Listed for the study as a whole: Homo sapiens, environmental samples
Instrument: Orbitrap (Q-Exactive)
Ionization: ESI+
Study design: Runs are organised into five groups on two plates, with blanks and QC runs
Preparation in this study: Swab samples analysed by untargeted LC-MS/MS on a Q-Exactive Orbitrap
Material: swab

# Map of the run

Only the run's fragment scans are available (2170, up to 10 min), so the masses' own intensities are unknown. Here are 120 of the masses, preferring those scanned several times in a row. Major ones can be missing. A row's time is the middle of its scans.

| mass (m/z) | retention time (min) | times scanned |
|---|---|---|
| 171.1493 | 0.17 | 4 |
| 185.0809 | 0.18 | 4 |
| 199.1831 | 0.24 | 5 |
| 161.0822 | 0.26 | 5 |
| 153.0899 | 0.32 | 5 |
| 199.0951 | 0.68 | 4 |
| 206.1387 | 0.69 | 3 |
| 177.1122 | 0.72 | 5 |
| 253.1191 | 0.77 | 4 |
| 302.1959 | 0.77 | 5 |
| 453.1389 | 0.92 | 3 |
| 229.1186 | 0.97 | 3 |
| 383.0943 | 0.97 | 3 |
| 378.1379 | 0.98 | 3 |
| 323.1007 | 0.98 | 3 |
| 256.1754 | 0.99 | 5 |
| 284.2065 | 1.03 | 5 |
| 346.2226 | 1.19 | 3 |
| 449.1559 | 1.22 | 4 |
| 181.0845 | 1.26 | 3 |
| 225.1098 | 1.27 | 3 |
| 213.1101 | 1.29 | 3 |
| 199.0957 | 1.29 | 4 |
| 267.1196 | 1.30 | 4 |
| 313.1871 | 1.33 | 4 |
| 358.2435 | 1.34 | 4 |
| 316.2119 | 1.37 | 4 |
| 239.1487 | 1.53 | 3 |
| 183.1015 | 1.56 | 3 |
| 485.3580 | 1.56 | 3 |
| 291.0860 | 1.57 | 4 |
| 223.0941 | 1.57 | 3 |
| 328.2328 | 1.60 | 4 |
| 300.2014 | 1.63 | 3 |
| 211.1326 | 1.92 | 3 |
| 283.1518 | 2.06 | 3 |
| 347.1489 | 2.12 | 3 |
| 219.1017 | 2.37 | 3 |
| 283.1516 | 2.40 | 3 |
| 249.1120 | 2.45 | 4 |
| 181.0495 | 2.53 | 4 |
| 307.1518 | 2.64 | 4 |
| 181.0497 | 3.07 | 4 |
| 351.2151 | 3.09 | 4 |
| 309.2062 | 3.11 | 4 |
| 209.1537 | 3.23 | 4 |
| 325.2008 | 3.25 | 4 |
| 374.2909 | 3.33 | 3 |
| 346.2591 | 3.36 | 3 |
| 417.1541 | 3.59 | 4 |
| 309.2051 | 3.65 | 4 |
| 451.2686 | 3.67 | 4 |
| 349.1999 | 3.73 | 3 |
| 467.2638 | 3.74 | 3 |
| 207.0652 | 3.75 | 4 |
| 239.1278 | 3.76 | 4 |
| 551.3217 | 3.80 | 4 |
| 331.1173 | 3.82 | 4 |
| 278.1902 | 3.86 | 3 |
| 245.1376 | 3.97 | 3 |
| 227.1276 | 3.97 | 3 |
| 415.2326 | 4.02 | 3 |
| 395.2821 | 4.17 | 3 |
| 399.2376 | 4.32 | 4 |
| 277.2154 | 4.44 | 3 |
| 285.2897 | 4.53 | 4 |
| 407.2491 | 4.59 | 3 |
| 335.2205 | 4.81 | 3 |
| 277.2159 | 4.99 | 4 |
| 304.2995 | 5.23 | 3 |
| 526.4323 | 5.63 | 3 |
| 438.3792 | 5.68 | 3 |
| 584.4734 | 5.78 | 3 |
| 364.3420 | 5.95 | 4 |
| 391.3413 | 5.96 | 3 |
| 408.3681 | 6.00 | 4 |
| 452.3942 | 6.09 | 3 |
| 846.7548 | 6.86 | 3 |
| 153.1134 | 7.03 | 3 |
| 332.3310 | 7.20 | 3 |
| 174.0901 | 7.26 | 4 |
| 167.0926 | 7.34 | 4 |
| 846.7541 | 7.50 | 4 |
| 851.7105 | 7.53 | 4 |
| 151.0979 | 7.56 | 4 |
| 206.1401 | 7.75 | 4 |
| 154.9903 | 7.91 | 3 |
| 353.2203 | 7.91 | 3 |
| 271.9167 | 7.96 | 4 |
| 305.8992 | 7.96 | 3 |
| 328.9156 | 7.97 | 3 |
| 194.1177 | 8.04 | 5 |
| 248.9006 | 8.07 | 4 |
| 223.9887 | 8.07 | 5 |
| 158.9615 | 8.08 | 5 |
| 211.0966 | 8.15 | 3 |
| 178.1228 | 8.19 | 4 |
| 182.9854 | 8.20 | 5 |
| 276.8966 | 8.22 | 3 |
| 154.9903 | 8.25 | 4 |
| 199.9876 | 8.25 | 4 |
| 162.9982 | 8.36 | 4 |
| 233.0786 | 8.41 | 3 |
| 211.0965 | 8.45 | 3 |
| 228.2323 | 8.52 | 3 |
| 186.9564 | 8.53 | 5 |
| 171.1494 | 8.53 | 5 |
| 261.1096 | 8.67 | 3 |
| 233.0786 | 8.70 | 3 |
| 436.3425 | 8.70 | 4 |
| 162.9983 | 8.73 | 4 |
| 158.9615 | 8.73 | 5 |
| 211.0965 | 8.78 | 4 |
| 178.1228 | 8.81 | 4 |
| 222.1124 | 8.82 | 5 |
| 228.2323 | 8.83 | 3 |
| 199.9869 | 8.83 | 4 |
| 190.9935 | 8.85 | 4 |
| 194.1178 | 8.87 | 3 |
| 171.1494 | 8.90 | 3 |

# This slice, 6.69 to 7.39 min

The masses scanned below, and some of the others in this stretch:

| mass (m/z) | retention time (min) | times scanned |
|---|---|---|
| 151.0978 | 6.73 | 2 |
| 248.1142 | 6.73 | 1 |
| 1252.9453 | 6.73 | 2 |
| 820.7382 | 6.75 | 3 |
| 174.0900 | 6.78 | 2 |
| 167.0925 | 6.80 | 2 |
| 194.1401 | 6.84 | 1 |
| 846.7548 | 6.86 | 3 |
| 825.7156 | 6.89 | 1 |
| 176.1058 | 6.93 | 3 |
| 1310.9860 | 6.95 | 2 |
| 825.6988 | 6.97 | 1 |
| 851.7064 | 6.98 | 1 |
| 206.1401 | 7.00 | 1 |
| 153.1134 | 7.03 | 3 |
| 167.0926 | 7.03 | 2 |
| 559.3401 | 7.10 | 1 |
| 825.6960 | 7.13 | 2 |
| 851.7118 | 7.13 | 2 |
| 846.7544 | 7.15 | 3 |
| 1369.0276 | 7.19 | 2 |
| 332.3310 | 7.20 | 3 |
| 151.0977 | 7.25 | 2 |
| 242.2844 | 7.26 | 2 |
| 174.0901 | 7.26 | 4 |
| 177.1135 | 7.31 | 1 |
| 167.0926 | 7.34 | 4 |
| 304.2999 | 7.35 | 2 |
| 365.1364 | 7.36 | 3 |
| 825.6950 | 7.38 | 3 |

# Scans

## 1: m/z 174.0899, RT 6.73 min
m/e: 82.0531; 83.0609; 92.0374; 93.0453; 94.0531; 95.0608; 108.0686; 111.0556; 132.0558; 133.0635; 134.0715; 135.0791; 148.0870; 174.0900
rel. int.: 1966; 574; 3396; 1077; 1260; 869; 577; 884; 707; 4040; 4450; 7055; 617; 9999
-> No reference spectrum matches. No formula scored well. Low-mass fragments fit 134.0715 C7H8N3+, 132.0558 C7H6N3+, 95.0608 C5H7N2+.

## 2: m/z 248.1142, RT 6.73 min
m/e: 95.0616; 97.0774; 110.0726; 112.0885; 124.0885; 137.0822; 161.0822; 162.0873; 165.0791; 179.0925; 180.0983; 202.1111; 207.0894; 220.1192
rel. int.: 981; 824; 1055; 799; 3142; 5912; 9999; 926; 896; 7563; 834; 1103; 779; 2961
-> Ion formula probably C11H14N5O2+. (p = 0.61).
Peaks: 137.0822: C6H9N4+; 161.0822: C8H9N4+ (C3H5NO2 lost); 179.0925: C8H11N4O+ (C3H3NO lost); 220.1192: C10H14N5O+ (CO lost)

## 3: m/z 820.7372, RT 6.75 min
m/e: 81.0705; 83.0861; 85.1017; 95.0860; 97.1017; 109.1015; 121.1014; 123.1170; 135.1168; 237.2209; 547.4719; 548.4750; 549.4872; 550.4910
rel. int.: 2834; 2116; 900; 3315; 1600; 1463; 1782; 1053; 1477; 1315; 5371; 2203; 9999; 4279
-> Level 3: TG 48:2 | C51H94O6 | [M+NH4]+.
Peaks: 81.0705: C6H9+; 83.0861: C6H11+; 85.1017: C6H13+; 95.0860: C7H11+; 97.1017: C7H13+; 109.1015: C8H13+; 121.1014: C9H13+; 123.1170: C9H15+; 135.1168: C10H15+; 237.2209: C16H29O+; 547.4719: C35H63O4+; 549.4872: C35H65O4+

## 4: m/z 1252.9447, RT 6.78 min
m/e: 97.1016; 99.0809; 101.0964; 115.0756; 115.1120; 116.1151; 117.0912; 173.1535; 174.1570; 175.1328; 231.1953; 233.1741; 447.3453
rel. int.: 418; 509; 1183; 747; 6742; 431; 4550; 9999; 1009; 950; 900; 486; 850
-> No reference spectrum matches. No formula scored well. Low-mass fragments fit 173.1535 C10H21O2+, 117.0912 C6H13O2+, 115.1120 C7H15O+, 115.0756 C6H11O2+, 101.0964 C6H13O+, 99.0809 C6H11O+.

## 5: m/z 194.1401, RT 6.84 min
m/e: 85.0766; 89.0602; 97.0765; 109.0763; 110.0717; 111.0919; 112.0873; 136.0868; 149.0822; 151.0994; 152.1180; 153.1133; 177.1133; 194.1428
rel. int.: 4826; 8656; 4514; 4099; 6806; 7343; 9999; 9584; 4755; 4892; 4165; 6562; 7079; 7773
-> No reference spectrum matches. No formula scored well. Precursor loses NH3 to 177.1133, C2H7N to 149.0822. Low-mass fragments fit 153.1133 C7H13N4+, 152.1180 C8H14N3+, 149.0822 C7H9N4+, 136.0868 C7H10N3+, 111.0919 C6H11N2+, 109.0763 C6H9N2+, 97.0765 C5H9N2+, 89.0602 C4H9O2+, 85.0766 C4H9N2+. Commonly read as 89.0602 (polyethylene glycol unit), though other structures fit.

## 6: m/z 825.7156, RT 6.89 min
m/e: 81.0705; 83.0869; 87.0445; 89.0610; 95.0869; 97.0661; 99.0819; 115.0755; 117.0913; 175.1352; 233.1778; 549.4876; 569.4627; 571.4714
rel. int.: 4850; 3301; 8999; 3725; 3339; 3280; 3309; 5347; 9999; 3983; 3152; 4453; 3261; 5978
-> Ion formula probably C50H97O8+.

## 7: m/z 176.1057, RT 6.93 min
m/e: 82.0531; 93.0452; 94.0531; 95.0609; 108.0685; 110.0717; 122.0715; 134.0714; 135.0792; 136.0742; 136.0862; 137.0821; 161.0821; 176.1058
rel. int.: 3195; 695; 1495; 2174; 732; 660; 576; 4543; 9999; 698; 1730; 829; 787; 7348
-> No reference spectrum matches. No formula scored well. Low-mass fragments fit 161.0821 C8H9N4+, 137.0821 C6H9N4+, 134.0714 C7H8N3+, 122.0715 C6H8N3+, 110.0717 C5H8N3+.

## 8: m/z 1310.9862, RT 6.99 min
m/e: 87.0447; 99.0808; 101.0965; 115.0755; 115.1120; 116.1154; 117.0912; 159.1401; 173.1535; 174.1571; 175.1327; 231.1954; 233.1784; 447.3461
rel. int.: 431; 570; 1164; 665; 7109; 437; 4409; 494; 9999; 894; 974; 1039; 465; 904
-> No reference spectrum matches. No formula scored well. Low-mass fragments fit 173.1535 C10H21O2+, 117.0912 C6H13O2+, 115.1120 C7H15O+, 115.0755 C6H11O2+, 101.0965 C6H13O+, 99.0808 C6H11O+.

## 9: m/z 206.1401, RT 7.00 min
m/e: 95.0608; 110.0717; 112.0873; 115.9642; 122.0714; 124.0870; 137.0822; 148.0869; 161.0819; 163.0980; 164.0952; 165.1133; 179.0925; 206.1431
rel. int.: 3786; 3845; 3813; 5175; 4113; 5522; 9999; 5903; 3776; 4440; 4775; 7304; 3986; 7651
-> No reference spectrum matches. Ranked ion formulas (unconfirmed): C10H16N5+ 0.88. If C10H16N5+: fragment formulas: 165.1133 C8H13N4+, 163.0980 C8H11N4+, 161.0819 C8H9N4+, 148.0869 C8H10N3+, 137.0822 C6H9N4+, 124.0870 C6H10N3+, 122.0714 C6H8N3+, 112.0873 C5H10N3+, 110.0717 C5H8N3+, 95.0608 C5H7N2+. Precursor loses C2H7N to 161.0819.

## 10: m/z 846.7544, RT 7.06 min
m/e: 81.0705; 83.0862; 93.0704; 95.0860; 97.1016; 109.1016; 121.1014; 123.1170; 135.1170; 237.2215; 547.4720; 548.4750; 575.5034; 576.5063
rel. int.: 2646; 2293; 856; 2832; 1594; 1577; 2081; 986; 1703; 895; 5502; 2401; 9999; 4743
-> triacylglycerol; TG 50:3; C53H96O6; [M+NH4]+. Only the total of carbons and double bonds is known.
Peaks: 81.0705: C6H9+; 83.0862: C6H11+; 93.0704: C7H9+; 95.0860: C7H11+; 97.1016: C7H13+; 109.1016: C8H13+; 121.1014: C9H13+; 123.1170: C9H15+; 135.1170: C10H15+; 237.2215: C16H29O+; 547.4720: C35H63O4+; 575.5034: C37H67O4+

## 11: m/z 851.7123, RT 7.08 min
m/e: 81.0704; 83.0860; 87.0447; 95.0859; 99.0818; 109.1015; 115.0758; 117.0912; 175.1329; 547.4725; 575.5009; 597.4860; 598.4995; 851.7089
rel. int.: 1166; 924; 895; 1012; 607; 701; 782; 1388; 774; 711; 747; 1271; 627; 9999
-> Comes out with scan 10, and together they fit one molecule, C53H96O6, as [M+NH4]+ there and [M+Na]+ here. The ion is then C53H96NaO6+.
Peaks: 81.0704: C6H9+; 83.0860: C6H11+; 87.0447: C4H7O2+; 95.0859: C7H11+; 109.1015: C8H13+; 115.0758: C6H11O2+; 117.0912: C6H13O2+; 175.1329: C9H19O3+; 547.4725: C35H63O4+; 575.5009: C35H68NaO4+; 851.7089: C53H96NaO6+ precursor

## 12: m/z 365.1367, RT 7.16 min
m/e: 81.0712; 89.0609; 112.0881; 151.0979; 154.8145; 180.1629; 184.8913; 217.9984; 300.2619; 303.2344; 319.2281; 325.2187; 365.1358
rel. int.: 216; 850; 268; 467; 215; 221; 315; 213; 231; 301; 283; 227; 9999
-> Ion formula probably C20H22NaO5+. A better scan would help confirm this.

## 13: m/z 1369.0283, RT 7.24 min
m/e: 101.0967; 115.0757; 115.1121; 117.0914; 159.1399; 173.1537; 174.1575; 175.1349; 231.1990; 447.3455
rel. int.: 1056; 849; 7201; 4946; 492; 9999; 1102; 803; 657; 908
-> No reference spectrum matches. No formula scored well. Low-mass fragments fit 173.1537 C10H21O2+, 117.0914 C6H13O2+, 115.1121 C7H15O+, 115.0757 C6H11O2+, 101.0967 C6H13O+.

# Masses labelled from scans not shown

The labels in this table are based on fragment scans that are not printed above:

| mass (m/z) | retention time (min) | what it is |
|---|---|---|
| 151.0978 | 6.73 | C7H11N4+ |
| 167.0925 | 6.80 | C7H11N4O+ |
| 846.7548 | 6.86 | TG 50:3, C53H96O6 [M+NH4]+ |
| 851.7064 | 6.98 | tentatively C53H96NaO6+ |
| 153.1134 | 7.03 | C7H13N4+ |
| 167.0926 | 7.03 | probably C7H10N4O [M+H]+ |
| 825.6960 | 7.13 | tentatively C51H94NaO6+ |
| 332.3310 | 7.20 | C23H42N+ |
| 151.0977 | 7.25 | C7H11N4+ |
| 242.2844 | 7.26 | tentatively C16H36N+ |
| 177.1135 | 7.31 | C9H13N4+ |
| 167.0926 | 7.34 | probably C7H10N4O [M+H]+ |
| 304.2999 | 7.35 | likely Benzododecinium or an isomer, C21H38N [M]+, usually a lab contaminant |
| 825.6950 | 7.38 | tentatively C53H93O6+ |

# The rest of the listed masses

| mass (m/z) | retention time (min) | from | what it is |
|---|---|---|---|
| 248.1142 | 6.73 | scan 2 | tentatively C11H14N5O2+ |
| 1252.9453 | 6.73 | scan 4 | unknown |
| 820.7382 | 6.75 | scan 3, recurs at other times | TG 48:2, C51H94O6 [M+NH4]+ (perhaps background, or a peak's tail) |
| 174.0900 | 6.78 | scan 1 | unknown |
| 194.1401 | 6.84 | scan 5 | unknown |
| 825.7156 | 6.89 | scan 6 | tentatively C50H97O8+ |
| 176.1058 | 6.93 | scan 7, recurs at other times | unknown (perhaps background, or a peak's tail) |
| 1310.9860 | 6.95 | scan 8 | unknown |
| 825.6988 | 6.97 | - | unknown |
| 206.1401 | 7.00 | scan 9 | unknown |
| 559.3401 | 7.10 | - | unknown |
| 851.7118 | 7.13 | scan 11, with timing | probably [M+Na]+ of the molecule that gives 846.7544 (TG 50:3) |
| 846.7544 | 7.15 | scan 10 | TG 50:3, C53H96O6 [M+NH4]+ |
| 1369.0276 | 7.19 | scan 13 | unknown |
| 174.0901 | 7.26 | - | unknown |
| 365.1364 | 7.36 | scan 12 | tentatively C20H22NaO5+ |

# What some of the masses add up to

- At 7.15 min, 2 masses probably come from one molecule, TG 50:3 (C53H96O6): 846.7544 [M+NH4]+ and 851.7118 [M+Na]+.